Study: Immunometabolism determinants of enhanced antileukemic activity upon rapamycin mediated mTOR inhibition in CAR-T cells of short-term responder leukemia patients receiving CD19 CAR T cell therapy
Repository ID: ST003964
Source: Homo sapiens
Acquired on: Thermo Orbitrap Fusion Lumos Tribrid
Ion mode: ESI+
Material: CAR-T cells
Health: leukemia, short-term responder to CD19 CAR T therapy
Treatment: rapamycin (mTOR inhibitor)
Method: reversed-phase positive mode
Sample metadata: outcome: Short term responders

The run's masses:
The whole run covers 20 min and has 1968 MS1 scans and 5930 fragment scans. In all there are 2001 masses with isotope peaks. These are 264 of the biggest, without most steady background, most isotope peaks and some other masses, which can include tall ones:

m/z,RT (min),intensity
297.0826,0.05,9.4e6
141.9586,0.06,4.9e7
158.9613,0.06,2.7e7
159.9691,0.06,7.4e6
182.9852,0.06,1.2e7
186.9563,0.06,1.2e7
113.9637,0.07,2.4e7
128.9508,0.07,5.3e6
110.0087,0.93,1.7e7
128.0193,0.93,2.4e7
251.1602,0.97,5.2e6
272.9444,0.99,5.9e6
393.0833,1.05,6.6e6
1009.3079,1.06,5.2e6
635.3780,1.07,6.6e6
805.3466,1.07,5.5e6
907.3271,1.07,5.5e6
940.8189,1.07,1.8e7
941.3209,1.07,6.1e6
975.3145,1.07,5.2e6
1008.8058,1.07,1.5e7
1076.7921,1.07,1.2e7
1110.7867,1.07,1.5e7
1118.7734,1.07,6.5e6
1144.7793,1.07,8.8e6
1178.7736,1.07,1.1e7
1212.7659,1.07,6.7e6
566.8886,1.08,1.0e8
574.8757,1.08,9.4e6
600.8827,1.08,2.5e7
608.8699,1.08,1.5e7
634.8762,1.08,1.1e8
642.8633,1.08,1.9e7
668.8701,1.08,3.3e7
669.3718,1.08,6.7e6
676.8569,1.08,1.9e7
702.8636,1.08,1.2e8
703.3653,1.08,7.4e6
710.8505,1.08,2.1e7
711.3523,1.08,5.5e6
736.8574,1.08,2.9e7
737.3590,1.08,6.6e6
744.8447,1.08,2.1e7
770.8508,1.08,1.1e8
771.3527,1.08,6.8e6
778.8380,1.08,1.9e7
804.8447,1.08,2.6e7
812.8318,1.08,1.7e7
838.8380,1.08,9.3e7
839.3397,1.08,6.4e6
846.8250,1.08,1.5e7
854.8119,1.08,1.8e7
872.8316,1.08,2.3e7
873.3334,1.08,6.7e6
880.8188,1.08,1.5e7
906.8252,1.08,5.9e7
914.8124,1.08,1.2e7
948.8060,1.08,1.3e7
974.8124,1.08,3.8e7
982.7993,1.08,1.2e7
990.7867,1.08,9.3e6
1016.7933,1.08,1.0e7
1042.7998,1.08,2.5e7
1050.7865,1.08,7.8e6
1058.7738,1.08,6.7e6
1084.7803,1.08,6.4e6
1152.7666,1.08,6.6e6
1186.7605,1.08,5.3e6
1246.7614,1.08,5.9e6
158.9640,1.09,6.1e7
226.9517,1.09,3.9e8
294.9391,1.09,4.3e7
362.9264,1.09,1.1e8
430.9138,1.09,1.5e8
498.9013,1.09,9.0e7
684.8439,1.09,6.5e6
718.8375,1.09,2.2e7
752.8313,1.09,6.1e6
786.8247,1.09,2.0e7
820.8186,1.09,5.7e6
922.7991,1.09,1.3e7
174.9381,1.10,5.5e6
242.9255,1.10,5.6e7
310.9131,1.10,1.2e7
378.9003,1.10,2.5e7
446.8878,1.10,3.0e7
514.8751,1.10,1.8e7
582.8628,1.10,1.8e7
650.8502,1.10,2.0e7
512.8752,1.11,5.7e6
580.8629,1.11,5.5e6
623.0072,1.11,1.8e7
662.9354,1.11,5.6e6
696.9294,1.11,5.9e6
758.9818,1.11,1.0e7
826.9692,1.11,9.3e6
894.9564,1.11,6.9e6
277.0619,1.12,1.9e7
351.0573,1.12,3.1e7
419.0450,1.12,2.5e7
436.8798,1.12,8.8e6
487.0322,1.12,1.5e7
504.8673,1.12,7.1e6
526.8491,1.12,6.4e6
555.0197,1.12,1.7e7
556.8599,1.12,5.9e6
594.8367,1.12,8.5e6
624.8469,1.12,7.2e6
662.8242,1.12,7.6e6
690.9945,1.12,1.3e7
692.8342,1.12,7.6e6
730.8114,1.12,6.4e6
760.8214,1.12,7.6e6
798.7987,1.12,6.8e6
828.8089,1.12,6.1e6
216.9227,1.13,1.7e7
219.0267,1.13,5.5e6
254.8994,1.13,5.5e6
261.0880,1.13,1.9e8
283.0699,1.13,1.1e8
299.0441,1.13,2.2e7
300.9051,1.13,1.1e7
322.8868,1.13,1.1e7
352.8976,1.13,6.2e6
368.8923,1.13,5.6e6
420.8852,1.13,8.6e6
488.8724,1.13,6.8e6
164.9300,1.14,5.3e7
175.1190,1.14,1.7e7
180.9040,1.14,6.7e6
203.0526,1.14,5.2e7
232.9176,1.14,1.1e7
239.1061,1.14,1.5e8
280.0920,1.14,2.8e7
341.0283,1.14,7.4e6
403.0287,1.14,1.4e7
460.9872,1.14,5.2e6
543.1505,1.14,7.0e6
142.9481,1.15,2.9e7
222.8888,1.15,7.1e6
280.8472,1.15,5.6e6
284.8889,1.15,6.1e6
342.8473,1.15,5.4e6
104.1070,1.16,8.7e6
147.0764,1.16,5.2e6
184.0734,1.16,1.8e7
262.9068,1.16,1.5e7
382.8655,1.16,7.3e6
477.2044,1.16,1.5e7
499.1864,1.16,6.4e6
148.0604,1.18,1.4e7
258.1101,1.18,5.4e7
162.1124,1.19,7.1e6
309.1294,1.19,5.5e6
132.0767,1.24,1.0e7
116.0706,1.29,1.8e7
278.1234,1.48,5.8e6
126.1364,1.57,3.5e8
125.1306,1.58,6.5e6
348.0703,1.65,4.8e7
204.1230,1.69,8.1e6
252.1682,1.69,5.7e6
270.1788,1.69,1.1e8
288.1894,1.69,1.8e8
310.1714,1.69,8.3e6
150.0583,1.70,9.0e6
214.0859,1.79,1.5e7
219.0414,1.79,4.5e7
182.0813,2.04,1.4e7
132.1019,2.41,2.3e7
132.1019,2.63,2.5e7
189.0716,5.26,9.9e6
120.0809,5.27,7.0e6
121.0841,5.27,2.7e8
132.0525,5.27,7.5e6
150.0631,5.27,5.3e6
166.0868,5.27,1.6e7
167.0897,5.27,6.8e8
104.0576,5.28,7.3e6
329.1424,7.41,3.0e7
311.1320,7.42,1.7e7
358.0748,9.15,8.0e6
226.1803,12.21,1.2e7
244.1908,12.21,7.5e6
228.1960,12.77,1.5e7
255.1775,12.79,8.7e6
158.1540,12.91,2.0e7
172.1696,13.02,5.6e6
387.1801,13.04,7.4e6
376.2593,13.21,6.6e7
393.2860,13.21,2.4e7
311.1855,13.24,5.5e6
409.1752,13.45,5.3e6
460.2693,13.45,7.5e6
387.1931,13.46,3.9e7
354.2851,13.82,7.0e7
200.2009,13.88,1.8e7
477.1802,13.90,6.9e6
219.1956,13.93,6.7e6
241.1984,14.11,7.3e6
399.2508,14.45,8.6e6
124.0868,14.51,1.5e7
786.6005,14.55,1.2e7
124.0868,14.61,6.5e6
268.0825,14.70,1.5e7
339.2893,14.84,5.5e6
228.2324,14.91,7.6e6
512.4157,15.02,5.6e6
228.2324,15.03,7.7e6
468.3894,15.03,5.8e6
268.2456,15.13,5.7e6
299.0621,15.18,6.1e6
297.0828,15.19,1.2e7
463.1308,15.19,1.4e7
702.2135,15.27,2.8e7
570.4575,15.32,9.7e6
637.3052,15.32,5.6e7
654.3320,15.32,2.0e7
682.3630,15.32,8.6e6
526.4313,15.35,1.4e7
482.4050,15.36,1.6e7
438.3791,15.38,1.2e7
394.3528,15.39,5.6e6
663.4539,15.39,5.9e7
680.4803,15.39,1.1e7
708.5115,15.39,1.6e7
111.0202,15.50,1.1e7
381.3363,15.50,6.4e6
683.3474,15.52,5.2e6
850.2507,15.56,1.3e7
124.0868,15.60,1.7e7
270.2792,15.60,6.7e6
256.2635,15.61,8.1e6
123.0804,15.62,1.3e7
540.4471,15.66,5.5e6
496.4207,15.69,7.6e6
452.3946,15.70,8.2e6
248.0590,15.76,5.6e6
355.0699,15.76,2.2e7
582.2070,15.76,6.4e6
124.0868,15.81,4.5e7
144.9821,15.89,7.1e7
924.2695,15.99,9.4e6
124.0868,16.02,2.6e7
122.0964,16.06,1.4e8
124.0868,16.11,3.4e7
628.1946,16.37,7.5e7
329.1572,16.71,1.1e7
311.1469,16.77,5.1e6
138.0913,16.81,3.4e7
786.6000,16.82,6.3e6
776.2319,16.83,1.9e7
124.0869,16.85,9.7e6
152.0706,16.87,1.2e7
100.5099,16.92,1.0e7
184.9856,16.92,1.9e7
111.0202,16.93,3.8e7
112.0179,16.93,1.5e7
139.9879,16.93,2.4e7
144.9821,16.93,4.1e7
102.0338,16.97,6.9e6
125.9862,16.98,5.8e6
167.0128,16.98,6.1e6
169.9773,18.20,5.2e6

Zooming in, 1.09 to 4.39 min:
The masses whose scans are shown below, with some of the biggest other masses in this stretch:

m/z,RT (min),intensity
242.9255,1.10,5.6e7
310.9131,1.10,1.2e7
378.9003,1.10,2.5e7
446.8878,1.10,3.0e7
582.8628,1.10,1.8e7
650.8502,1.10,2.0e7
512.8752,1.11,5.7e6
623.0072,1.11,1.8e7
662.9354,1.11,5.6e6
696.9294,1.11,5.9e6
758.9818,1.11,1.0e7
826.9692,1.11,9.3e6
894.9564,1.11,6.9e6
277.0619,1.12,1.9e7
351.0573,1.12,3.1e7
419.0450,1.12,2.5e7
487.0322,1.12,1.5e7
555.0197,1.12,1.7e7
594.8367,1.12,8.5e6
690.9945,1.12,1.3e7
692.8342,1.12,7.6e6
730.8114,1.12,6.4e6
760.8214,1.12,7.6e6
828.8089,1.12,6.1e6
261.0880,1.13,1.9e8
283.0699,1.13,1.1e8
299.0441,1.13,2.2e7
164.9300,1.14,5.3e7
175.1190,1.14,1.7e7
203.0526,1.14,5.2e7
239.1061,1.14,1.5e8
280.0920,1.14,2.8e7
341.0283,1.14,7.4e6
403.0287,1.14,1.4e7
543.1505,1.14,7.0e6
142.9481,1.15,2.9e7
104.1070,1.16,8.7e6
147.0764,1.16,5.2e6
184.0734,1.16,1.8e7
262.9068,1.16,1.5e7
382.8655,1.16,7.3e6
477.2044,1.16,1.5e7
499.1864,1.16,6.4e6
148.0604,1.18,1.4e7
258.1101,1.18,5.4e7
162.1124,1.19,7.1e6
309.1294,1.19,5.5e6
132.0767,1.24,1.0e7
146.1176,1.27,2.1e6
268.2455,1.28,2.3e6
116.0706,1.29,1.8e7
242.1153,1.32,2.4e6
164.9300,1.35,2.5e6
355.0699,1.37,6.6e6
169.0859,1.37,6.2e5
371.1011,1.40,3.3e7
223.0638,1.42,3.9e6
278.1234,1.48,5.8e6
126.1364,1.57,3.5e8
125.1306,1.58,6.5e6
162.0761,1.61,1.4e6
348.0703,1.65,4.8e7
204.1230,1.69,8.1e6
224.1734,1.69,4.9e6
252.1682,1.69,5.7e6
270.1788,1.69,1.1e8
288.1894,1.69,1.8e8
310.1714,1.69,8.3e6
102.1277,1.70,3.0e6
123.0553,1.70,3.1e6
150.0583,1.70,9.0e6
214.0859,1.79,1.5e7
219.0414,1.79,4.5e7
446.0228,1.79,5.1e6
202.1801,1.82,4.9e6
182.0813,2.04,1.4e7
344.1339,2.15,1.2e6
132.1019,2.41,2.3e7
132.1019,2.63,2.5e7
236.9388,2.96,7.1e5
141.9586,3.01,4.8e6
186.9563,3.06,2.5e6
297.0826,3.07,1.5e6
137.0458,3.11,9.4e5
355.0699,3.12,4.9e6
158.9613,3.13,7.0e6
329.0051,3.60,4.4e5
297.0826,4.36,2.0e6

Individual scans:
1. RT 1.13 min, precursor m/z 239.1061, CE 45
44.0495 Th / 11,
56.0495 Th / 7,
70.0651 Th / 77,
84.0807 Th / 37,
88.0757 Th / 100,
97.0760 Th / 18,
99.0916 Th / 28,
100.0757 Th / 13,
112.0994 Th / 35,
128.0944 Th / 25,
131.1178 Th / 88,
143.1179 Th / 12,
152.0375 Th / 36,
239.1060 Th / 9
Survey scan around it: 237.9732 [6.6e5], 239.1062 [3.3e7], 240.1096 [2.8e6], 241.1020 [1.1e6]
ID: Neutral formula C8H18N2O4S ([M+H]+); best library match 4-(2-Hydroxyethyl)-1-piperazineethanesulfonic acid, SMILES C(CO)[NH+]1CCN(CCS(=O)(=O)[O-])CC1.
Peaks: m/z 44.0495 C2H6N+; m/z 70.0651 C4H8N+; m/z 84.0807 C5H10N+; m/z 88.0757 C4H10NO+; m/z 97.0760 C5H9N2+; m/z 99.0916 C5H11N2+; m/z 100.0757 C5H10NO+; m/z 131.1178 C6H15N2O+; m/z 143.1179 C7H15N2O+ loss of CH4O3S; m/z 152.0375 C4H10NO3S+ loss of C4H9NO; m/z 239.1060 C8H19N2O4S+ (precursor)

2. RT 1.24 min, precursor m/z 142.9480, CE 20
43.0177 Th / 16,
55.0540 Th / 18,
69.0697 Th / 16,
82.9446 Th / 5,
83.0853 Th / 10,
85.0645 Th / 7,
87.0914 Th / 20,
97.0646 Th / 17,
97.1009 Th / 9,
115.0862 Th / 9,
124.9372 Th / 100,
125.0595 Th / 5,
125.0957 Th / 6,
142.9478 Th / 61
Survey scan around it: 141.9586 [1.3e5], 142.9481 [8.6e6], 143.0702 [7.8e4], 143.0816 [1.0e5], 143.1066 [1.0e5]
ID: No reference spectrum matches. No formula scored well. Losses from the precursor: H2O to 124.9372.

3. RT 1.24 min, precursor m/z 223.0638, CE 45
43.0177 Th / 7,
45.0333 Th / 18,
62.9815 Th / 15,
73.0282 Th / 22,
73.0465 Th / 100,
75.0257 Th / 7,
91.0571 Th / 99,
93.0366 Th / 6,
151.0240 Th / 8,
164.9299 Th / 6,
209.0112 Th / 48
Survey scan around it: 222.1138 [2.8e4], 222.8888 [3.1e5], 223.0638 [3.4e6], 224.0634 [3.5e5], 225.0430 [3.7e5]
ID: Likely metal adduct ion. Estimated probability 0.91.

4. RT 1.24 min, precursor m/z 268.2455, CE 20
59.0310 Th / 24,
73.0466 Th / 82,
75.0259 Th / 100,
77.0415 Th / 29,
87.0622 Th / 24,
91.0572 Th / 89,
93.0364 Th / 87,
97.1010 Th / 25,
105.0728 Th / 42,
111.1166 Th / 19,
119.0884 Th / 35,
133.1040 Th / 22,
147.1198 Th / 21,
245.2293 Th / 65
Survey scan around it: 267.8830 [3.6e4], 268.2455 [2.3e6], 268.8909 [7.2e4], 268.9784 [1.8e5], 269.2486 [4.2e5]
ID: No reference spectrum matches. No formula scored well.

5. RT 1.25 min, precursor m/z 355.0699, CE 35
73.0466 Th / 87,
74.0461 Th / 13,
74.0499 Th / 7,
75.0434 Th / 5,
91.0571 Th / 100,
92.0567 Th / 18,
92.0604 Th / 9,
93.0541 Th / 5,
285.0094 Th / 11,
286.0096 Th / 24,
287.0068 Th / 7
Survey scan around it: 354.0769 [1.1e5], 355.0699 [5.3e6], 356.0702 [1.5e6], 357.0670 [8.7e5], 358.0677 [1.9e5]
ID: Likely siloxane background ion. A better scan would help confirm this. Estimated probability 0.93.

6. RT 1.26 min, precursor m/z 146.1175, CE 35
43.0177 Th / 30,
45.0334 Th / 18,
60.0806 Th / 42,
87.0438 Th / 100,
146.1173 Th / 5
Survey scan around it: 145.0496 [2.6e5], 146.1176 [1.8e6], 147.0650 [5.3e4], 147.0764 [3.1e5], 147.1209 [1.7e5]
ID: The ion is C7H16NO2+. Estimated probability 1.00.
Peaks: m/z 43.0177 C2H3O+; m/z 45.0334 C2H5O+; m/z 60.0806 C3H10N+ loss of C4H6O2; m/z 87.0438 C4H7O2+ loss of C3H9N; m/z 146.1173 C7H16NO2+ (precursor)

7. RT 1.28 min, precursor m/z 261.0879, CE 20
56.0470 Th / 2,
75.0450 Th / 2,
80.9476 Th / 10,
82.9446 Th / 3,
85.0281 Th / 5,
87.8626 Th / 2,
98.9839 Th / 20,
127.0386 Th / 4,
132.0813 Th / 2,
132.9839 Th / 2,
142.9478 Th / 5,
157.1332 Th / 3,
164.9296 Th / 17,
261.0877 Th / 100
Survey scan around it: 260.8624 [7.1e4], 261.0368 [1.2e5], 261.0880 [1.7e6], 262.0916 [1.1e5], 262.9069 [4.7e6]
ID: Elutes with scan 1, and the two masses fit one molecule, C8H18N2O4S, as [M+H]+ there and [M+Na]+ here. That would make the ion C8H18N2NaO4S+.

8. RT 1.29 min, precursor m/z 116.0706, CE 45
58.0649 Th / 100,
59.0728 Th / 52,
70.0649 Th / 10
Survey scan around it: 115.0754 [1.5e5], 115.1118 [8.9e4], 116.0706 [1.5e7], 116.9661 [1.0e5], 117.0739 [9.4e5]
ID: The ion is C5H10NO2+. Estimated probability 1.00.
Peaks: m/z 58.0649 C3H8N+ loss of C2H2O2; m/z 70.0649 C4H8N+ loss of CH2O2

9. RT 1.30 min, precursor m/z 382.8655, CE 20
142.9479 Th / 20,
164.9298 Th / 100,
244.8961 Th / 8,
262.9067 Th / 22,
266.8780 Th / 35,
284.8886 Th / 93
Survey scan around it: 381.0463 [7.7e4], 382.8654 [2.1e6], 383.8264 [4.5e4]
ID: Likely inorganic or metal-containing ion. Estimated probability 0.80.

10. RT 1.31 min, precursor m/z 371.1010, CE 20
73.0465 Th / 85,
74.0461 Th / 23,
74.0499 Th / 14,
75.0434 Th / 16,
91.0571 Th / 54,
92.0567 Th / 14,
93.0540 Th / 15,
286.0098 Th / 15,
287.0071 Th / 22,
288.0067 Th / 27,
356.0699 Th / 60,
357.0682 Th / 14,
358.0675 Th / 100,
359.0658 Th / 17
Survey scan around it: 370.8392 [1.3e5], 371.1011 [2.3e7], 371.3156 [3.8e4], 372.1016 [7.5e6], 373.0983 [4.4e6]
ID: Likely metal adduct ion. Estimated probability 0.50.

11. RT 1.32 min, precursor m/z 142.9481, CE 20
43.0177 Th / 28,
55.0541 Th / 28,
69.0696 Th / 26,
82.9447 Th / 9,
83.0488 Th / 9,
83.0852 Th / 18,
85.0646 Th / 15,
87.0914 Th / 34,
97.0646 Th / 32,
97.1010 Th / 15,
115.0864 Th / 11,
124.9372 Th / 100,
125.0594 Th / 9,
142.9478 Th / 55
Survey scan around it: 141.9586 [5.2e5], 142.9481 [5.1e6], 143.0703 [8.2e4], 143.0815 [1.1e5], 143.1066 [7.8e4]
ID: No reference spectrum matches. No formula scored well. Losses from the precursor: H2O to 124.9372.

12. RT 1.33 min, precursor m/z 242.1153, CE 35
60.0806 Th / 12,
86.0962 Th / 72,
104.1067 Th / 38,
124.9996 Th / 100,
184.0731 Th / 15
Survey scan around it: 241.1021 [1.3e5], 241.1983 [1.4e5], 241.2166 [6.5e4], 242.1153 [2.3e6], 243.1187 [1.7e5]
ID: The ion is C8H21NO5P+. Estimated probability 0.95.
Peaks: m/z 60.0806 C3H10N+; m/z 86.0962 C5H12N+; m/z 104.1067 C5H14NO+; m/z 124.9996 C2H6O4P+; m/z 184.0731 C5H15NO4P+ loss of C3H6O
Chance of each structure: 0.17 C[N+](C)(C)CCOP(=O)(O)OCCCO as [M+H]+; 0.10 CC(O)COP(=O)([O-])OCC[N+](C)(C)C as [M+H]+ (in silico); 0.05 CC(CO)OP(=O)([O-])OCC[N+](C)(C)C as [M+H]+ (in silico); 0.68 something else

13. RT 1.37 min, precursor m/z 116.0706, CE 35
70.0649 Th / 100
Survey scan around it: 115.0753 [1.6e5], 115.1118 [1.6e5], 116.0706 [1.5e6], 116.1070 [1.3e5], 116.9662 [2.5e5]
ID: The ion is C5H10NO2+. Estimated probability 1.00.
Peaks: m/z 70.0649 C4H8N+ loss of CH2O2

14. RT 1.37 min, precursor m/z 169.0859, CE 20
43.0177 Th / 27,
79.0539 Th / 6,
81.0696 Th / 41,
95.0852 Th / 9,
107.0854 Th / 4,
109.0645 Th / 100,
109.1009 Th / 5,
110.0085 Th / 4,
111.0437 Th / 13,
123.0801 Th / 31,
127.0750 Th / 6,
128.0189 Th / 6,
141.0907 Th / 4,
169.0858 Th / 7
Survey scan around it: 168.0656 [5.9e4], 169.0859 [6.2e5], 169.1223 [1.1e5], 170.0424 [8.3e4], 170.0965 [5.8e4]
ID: Ion C9H13O3+, likely [M+H]+ of C9H12O3; structure open. Estimated probability 0.83.
Peaks: m/z 43.0177 C2H3O+; m/z 79.0539 C6H7+ loss of C3H6O3; m/z 81.0696 C6H9+ loss of C3H4O3; m/z 95.0852 C7H11+ loss of C2H2O3; m/z 107.0854 C8H11+ loss of CH2O3; m/z 109.0645 C7H9O+ loss of C2H4O2; m/z 111.0437 C6H7O2+ loss of C3H6O; m/z 123.0801 C8H11O+ loss of CH2O2; m/z 127.0750 C7H11O2+ loss of C2H2O; m/z 141.0907 C8H13O2+ loss of CO; m/z 169.0858 C9H13O3+ (precursor)
Chance of each structure for C9H12O3 [M+H]+: 0.27 3-methyl-2-(3-oxobutyl)-2H-furan-5-one, CC(=O)CCC1OC(=O)C=C1C; 0.14 3,5-dimethyl-5-(2-oxopropyl)furan-2-one, CC(=O)CC1(C)C=C(C)C(=O)O1; 0.05 CC(=O)CCC1=C(C)COC1=O (in silico); 0.54 something else

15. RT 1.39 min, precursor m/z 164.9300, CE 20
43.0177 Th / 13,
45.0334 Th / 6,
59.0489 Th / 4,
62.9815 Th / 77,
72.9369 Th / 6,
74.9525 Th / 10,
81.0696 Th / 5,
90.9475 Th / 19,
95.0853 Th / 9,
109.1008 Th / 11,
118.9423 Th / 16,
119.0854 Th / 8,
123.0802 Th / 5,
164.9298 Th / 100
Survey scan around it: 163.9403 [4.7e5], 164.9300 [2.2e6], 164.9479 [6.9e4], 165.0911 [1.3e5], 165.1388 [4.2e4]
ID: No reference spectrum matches. No formula scored well.

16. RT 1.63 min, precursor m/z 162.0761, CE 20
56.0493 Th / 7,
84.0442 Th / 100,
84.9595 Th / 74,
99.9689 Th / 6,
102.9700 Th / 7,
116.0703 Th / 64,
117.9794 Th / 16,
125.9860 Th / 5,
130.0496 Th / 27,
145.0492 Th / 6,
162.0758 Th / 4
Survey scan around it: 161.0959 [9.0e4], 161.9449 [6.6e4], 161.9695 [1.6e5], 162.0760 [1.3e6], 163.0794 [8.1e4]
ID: Likely Glutamic acid gamma methyl ester, COC(=O)CCC(N)C(=O)O (C6H11NO4, [M+H]+). Estimated probability 0.72.
Peaks: m/z 56.0493 C3H6N+; m/z 84.0442 C4H6NO+ loss of C2H6O3; m/z 116.0703 C5H10NO2+ loss of CH2O2; m/z 130.0496 C5H8NO3+ loss of CH4O; m/z 145.0492 C6H9O4+ loss of NH3; m/z 162.0758 C6H12NO4+ (precursor)
Chance of each structure for C6H11NO4 [M+H]+: 0.72 Glutamic acid gamma methyl ester, COC(=O)CCC(N)C(=O)O; 0.28 something else

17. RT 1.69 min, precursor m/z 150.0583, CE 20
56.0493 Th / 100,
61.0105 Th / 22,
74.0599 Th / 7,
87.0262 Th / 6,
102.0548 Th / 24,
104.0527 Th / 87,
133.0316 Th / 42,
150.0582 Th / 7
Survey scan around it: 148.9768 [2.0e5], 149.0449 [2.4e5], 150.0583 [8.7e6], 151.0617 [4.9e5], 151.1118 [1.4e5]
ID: Neutral formula C5H11NO2S ([M+H]+); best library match Methionine, SMILES CSCCC(N)C(=O)O.
Peaks: m/z 56.0493 C3H6N+ loss of C2H6O2S; m/z 61.0105 C2H5S+ loss of C3H7NO2; m/z 74.0599 C3H8NO+ loss of C2H4OS; m/z 87.0262 C4H7S+ loss of CH5NO2; m/z 102.0548 C4H8NO2+ loss of CH4S; m/z 104.0527 C4H10NS+ loss of CH2O2; m/z 133.0316 C5H9O2S+ loss of NH3; m/z 150.0582 C5H12NO2S+ (precursor)

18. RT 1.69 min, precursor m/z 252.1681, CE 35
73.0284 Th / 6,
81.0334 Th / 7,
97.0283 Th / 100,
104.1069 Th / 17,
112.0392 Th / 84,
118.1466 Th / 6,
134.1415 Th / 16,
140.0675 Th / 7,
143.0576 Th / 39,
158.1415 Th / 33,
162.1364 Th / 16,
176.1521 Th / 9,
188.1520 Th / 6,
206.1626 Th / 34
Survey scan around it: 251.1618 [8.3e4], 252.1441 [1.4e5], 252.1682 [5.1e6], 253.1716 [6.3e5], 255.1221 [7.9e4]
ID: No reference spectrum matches. No formula scored well. Losses from the precursor: CH2O2 to 206.1626. Small ions: 104.1069 C5H14NO+, 73.0284 C3H5O2+. Often a marker: 104.1069 (choline); isomers are possible.

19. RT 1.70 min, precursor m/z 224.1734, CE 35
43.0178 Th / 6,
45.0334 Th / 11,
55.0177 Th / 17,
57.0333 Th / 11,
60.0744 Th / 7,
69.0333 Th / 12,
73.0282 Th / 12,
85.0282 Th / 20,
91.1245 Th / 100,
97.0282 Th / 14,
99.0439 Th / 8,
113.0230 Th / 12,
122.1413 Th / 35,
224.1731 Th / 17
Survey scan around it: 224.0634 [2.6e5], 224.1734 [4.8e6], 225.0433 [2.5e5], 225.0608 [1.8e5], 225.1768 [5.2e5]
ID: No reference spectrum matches. No formula scored well. Small ions: 57.0333 C3H5O+, 45.0334 C2H5O+, 43.0178 C2H3O+.

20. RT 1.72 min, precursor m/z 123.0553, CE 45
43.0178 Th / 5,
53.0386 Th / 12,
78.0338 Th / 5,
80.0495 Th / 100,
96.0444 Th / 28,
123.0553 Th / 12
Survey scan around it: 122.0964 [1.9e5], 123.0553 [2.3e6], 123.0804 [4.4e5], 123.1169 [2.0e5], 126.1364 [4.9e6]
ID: Nicotinamide, C6H6N2O, [M+H]+, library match (level 2). SMILES n1cccc(C(N)=O)c1. Compound class: Organoheterocyclic compounds > Pyridines and derivatives.
Peaks: m/z 53.0386 C4H5+ loss of C2H2N2O; m/z 78.0338 C5H4N+ loss of CH3NO; m/z 80.0495 C5H6N+ loss of HNCO; m/z 96.0444 C5H6NO+ loss of HCN; m/z 123.0553 C6H7N2O+ (precursor)

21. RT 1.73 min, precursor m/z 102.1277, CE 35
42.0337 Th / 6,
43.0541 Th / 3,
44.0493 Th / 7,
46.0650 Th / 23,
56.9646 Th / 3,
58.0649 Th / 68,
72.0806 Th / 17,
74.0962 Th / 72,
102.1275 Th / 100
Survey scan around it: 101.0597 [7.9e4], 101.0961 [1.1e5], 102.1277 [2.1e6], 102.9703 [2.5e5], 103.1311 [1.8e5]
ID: The ion is C6H16N+. Estimated probability 1.00. Class: Organonitrogen compounds.
Peaks: m/z 43.0541 C3H7+ loss of C3H9N; m/z 44.0493 C2H6N+ loss of C4H10; m/z 46.0650 C2H8N+ loss of C4H8; m/z 58.0649 C3H8N+ loss of C3H8; m/z 72.0806 C4H10N+ loss of C2H6; m/z 74.0962 C4H12N+ loss of C2H4; m/z 102.1275 C6H16N+ (precursor)

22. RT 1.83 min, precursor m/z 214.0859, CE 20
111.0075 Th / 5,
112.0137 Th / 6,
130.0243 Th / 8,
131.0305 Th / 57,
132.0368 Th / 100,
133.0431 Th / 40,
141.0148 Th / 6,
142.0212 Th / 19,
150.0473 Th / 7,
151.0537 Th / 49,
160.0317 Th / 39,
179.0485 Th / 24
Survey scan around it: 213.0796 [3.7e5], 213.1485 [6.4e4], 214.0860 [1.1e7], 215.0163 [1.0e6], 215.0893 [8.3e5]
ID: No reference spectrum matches. No formula scored well. Losses from the precursor: H2O + NH3 to 179.0485.

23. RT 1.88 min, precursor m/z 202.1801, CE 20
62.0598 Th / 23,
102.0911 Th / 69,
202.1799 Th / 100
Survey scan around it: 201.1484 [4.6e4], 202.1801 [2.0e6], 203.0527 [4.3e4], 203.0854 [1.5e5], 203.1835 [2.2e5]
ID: Likely 4-Hydroxy-1-(2-hydroxyethyl)-2,2,6,6-tetramethylpiperidine, CC1(C)CC(O)CC(C)(C)N1CCO (C11H23NO2, [M+H]+). Estimated probability 0.78. Class: Piperidines.
Peaks: m/z 62.0598 C2H8NO+; m/z 102.0911 C5H12NO+; m/z 202.1799 C11H24NO2+ (precursor)
Chance of each structure for C11H23NO2 [M+H]+: 0.78 4-Hydroxy-1-(2-hydroxyethyl)-2,2,6,6-tetramethylpiperidine, CC1(C)CC(O)CC(C)(C)N1CCO; 0.04 1-(2-hydroxyethyl)-2,2,5,6-tetramethylpiperidin-4-ol, CC1C(O)CC(C)(C)N(CCO)C1C; 0.04 1-(2-hydroxyethyl)-2,2,5,5-tetramethylpiperidin-4-ol, CC1(C)CN(CCO)C(C)(C)CC1O; 0.14 something else

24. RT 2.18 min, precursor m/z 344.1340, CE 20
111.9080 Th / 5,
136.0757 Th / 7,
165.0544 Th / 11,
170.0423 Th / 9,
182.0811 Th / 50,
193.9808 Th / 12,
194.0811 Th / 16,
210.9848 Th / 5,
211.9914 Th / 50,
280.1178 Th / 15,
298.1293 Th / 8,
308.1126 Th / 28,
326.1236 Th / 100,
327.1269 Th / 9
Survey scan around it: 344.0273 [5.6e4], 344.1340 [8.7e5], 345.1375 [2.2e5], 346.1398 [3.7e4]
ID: Ion C15H22NO8+, likely [M+H]+ of C15H21NO8; structure open. Estimated probability 0.95. Class: Carboxylic acids and derivatives.
Peaks: m/z 136.0757 C8H10NO+; m/z 165.0544 C9H9O3+; m/z 182.0811 C9H12NO3+; m/z 194.0811 C10H12NO3+; m/z 280.1178 C14H18NO5+ loss of CH2O2 + H2O; m/z 308.1126 C15H18NO6+ loss of 2 H2O; m/z 326.1236 C15H20NO7+ loss of H2O
Chance of each structure for C15H21NO8 [M+H]+: 0.15 N-(1-deoxy-fructopyranos-1-yl)-tyrosine betaine, O=C(O)C(Cc1ccc(O)cc1)NCC1(O)OCC(O)C(O)C1O; 0.11 N-Fructosyl tyrosine, O=C(O)C(Cc1ccc(O)cc1)NCC1(O)OC(CO)C(O)C1O; 0.03 O=C(O)C(Cc1ccc(O)cc1)NCC(=O)C(O)C(O)C(O)CO; 0.71 something else

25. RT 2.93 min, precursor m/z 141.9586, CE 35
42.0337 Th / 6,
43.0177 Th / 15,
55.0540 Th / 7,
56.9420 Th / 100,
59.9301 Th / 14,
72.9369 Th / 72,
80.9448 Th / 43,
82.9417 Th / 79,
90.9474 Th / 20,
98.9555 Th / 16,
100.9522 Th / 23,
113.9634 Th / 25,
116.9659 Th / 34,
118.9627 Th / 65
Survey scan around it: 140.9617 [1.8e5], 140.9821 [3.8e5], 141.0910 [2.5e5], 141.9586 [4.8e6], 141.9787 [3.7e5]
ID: Likely inorganic or metal-containing ion. Estimated probability 0.80.

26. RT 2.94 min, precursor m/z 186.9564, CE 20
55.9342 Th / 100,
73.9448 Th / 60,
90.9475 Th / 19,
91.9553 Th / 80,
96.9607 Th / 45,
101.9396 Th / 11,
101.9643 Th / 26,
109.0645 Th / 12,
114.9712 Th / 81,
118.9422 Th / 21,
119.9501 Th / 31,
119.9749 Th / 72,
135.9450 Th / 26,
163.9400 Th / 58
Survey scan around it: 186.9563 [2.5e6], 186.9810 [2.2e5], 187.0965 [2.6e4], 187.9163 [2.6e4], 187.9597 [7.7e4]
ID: Likely inorganic or metal-containing ion. Estimated probability 0.80.

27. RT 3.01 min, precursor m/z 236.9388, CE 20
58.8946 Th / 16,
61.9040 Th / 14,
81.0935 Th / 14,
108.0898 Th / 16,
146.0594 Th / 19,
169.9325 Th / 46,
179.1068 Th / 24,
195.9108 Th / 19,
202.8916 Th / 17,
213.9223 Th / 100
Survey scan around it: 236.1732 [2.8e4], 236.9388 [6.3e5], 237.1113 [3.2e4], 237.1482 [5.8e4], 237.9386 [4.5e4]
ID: Likely inorganic or metal-containing ion. Estimated probability 0.65.

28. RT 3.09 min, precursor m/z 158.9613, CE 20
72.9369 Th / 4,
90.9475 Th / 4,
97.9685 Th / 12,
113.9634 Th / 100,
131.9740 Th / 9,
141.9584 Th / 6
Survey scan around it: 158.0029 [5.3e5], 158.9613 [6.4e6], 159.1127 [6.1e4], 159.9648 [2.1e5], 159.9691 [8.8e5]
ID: Likely salt cluster ion. Estimated probability 0.80.

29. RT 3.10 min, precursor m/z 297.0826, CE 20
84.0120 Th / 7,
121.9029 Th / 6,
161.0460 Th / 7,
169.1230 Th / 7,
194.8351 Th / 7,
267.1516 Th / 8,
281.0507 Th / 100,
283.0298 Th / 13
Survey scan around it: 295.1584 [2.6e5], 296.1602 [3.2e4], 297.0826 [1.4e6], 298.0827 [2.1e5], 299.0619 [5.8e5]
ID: Likely siloxane background ion. A better scan would help confirm this. Estimated probability 0.93.

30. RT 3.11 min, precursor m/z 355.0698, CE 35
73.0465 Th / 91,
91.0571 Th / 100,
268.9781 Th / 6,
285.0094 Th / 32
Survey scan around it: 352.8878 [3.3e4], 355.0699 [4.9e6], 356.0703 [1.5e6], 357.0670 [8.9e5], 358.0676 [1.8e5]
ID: Likely siloxane background ion. Estimated probability 0.95.

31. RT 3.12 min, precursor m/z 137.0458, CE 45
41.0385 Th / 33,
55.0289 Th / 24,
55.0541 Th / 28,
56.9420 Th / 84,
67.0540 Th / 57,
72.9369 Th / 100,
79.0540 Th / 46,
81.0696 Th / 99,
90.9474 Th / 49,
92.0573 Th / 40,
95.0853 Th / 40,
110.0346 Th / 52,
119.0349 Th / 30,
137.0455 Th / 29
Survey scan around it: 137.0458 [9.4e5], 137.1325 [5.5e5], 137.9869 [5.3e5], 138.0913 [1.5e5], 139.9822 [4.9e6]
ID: The ion is C5H5N4O+. Some main peaks are unassigned, so the spectrum may be mixed. The spectrum may be mixed.

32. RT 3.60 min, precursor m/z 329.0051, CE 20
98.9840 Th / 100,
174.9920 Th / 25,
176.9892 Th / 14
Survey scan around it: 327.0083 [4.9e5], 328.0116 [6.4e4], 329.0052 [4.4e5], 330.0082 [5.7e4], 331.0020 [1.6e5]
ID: Best ion formula, uncertain: C9H19Cl3O4P+. What was isolated is the M+2 isotope of that ion. Estimated probability 0.78.

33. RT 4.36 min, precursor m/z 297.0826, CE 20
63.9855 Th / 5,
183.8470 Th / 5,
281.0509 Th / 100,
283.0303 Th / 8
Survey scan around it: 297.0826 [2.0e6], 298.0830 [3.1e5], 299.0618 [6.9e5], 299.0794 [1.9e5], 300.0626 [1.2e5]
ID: Likely siloxane background ion. A better scan would help confirm this. Estimated probability 0.93.

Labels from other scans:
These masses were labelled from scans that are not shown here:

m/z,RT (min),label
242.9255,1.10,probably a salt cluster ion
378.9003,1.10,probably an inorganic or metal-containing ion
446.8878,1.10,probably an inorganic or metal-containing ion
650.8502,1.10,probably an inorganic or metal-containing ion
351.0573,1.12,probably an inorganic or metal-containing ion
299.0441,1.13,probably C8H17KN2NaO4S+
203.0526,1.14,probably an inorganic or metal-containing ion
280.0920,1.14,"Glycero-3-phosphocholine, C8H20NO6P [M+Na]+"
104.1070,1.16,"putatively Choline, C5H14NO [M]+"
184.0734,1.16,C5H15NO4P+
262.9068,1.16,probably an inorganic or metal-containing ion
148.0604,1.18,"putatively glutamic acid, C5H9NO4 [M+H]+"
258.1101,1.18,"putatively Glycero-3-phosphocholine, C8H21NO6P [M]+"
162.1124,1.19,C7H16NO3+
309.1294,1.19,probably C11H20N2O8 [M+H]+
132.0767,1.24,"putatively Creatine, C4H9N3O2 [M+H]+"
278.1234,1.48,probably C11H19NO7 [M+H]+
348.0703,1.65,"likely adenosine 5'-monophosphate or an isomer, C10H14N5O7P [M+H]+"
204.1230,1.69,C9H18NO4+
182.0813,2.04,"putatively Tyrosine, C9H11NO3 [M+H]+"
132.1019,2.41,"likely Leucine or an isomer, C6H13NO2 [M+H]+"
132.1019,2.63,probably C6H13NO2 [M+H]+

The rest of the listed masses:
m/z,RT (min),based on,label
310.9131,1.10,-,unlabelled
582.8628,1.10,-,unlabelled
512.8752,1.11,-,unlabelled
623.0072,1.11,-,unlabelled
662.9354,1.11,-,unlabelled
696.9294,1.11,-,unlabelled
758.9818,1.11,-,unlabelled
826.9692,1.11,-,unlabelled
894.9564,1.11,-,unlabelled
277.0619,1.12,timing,"probably [M+K]+ of the molecule that gives 239.1061 (C8H18N2O4S), usually a lab contaminant"
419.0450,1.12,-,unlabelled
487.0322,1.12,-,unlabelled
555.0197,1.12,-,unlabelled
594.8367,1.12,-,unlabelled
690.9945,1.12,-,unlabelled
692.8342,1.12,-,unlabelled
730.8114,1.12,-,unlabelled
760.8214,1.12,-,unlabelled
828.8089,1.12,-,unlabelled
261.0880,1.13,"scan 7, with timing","probably [M+Na]+ of the molecule that gives 239.1061 (C8H18N2O4S), usually a lab contaminant"
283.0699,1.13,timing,"probably [M+2Na-H]+ of the molecule that gives 239.1061 (C8H18N2O4S), usually a lab contaminant"
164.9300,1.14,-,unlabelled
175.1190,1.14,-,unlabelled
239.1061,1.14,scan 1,"putatively 4-(2-Hydroxyethyl)-1-piperazineethanesulfonic acid, C8H18N2O4S [M+H]+, usually a lab contaminant"
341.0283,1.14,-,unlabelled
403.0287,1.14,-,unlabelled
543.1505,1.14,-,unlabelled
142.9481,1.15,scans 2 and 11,unlabelled
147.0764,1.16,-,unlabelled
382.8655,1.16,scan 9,probably an inorganic or metal-containing ion
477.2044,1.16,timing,"probably [2M+H]+ of the molecule that gives 239.1061 (C8H18N2O4S), usually a lab contaminant"
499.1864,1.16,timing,"probably [2M+Na]+ of the molecule that gives 239.1061 (C8H18N2O4S), usually a lab contaminant"
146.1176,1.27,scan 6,C7H16NO2+
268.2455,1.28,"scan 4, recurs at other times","unlabelled (perhaps background, or a peak's tail)"
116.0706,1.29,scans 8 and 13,C5H10NO2+
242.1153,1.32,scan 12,C8H21NO5P+
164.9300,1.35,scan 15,unlabelled
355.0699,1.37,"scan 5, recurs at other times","probably a siloxane background ion (perhaps background, or a peak's tail)"
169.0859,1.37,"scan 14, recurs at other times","probably C9H12O3 [M+H]+ (perhaps background, or a peak's tail)"
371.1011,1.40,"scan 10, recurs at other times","probably a metal adduct ion (perhaps background, or a peak's tail)"
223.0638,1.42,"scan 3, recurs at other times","probably a metal adduct ion (perhaps background, or a peak's tail)"
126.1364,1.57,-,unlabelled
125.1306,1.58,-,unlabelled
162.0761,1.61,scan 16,"likely Glutamic acid gamma methyl ester, C6H11NO4 [M+H]+"
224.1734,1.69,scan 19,unlabelled
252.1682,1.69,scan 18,unlabelled
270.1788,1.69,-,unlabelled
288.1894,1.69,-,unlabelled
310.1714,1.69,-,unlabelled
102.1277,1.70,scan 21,C6H16N+
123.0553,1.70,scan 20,"putatively Nicotinamide, C6H6N2O [M+H]+"
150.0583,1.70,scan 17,"putatively Methionine, C5H11NO2S [M+H]+"
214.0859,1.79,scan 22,unlabelled
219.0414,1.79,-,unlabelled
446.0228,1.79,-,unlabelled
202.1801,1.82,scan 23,"likely 4-Hydroxy-1-(2-hydroxyethyl)-2,2,6,6-tetramethylpiperidine, C11H23NO2 [M+H]+, usually a lab contaminant"
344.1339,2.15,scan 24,probably C15H21NO8 [M+H]+
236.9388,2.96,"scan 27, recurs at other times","probably an inorganic or metal-containing ion (perhaps background, or a peak's tail)"
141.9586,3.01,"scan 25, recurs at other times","probably an inorganic or metal-containing ion (perhaps background, or a peak's tail)"
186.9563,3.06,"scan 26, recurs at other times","probably an inorganic or metal-containing ion (perhaps background, or a peak's tail)"
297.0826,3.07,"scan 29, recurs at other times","probably a siloxane background ion (perhaps background, or a peak's tail)"
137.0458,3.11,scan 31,probably C5H5N4O+ (the spectrum may be mixed)
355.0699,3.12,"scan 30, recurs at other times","probably a siloxane background ion (perhaps background, or a peak's tail)"
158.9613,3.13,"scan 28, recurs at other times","probably a salt cluster ion (perhaps background, or a peak's tail)"
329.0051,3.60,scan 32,perhaps an isotope peak of C9H19Cl3O4P+
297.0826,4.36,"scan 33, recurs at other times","probably a siloxane background ion (perhaps background, or a peak's tail)"

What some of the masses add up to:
- At 1.14 min, 6 masses probably come from one molecule, putatively 4-(2-Hydroxyethyl)-1-piperazineethanesulfonic acid (C8H18N2O4S), usually a lab contaminant: 239.1061 [M+H]+, 261.0880 [M+Na]+, 277.0619 [M+K]+, 283.0699 [M+2Na-H]+, 477.2044 [2M+H]+ and 499.1864 [2M+Na]+.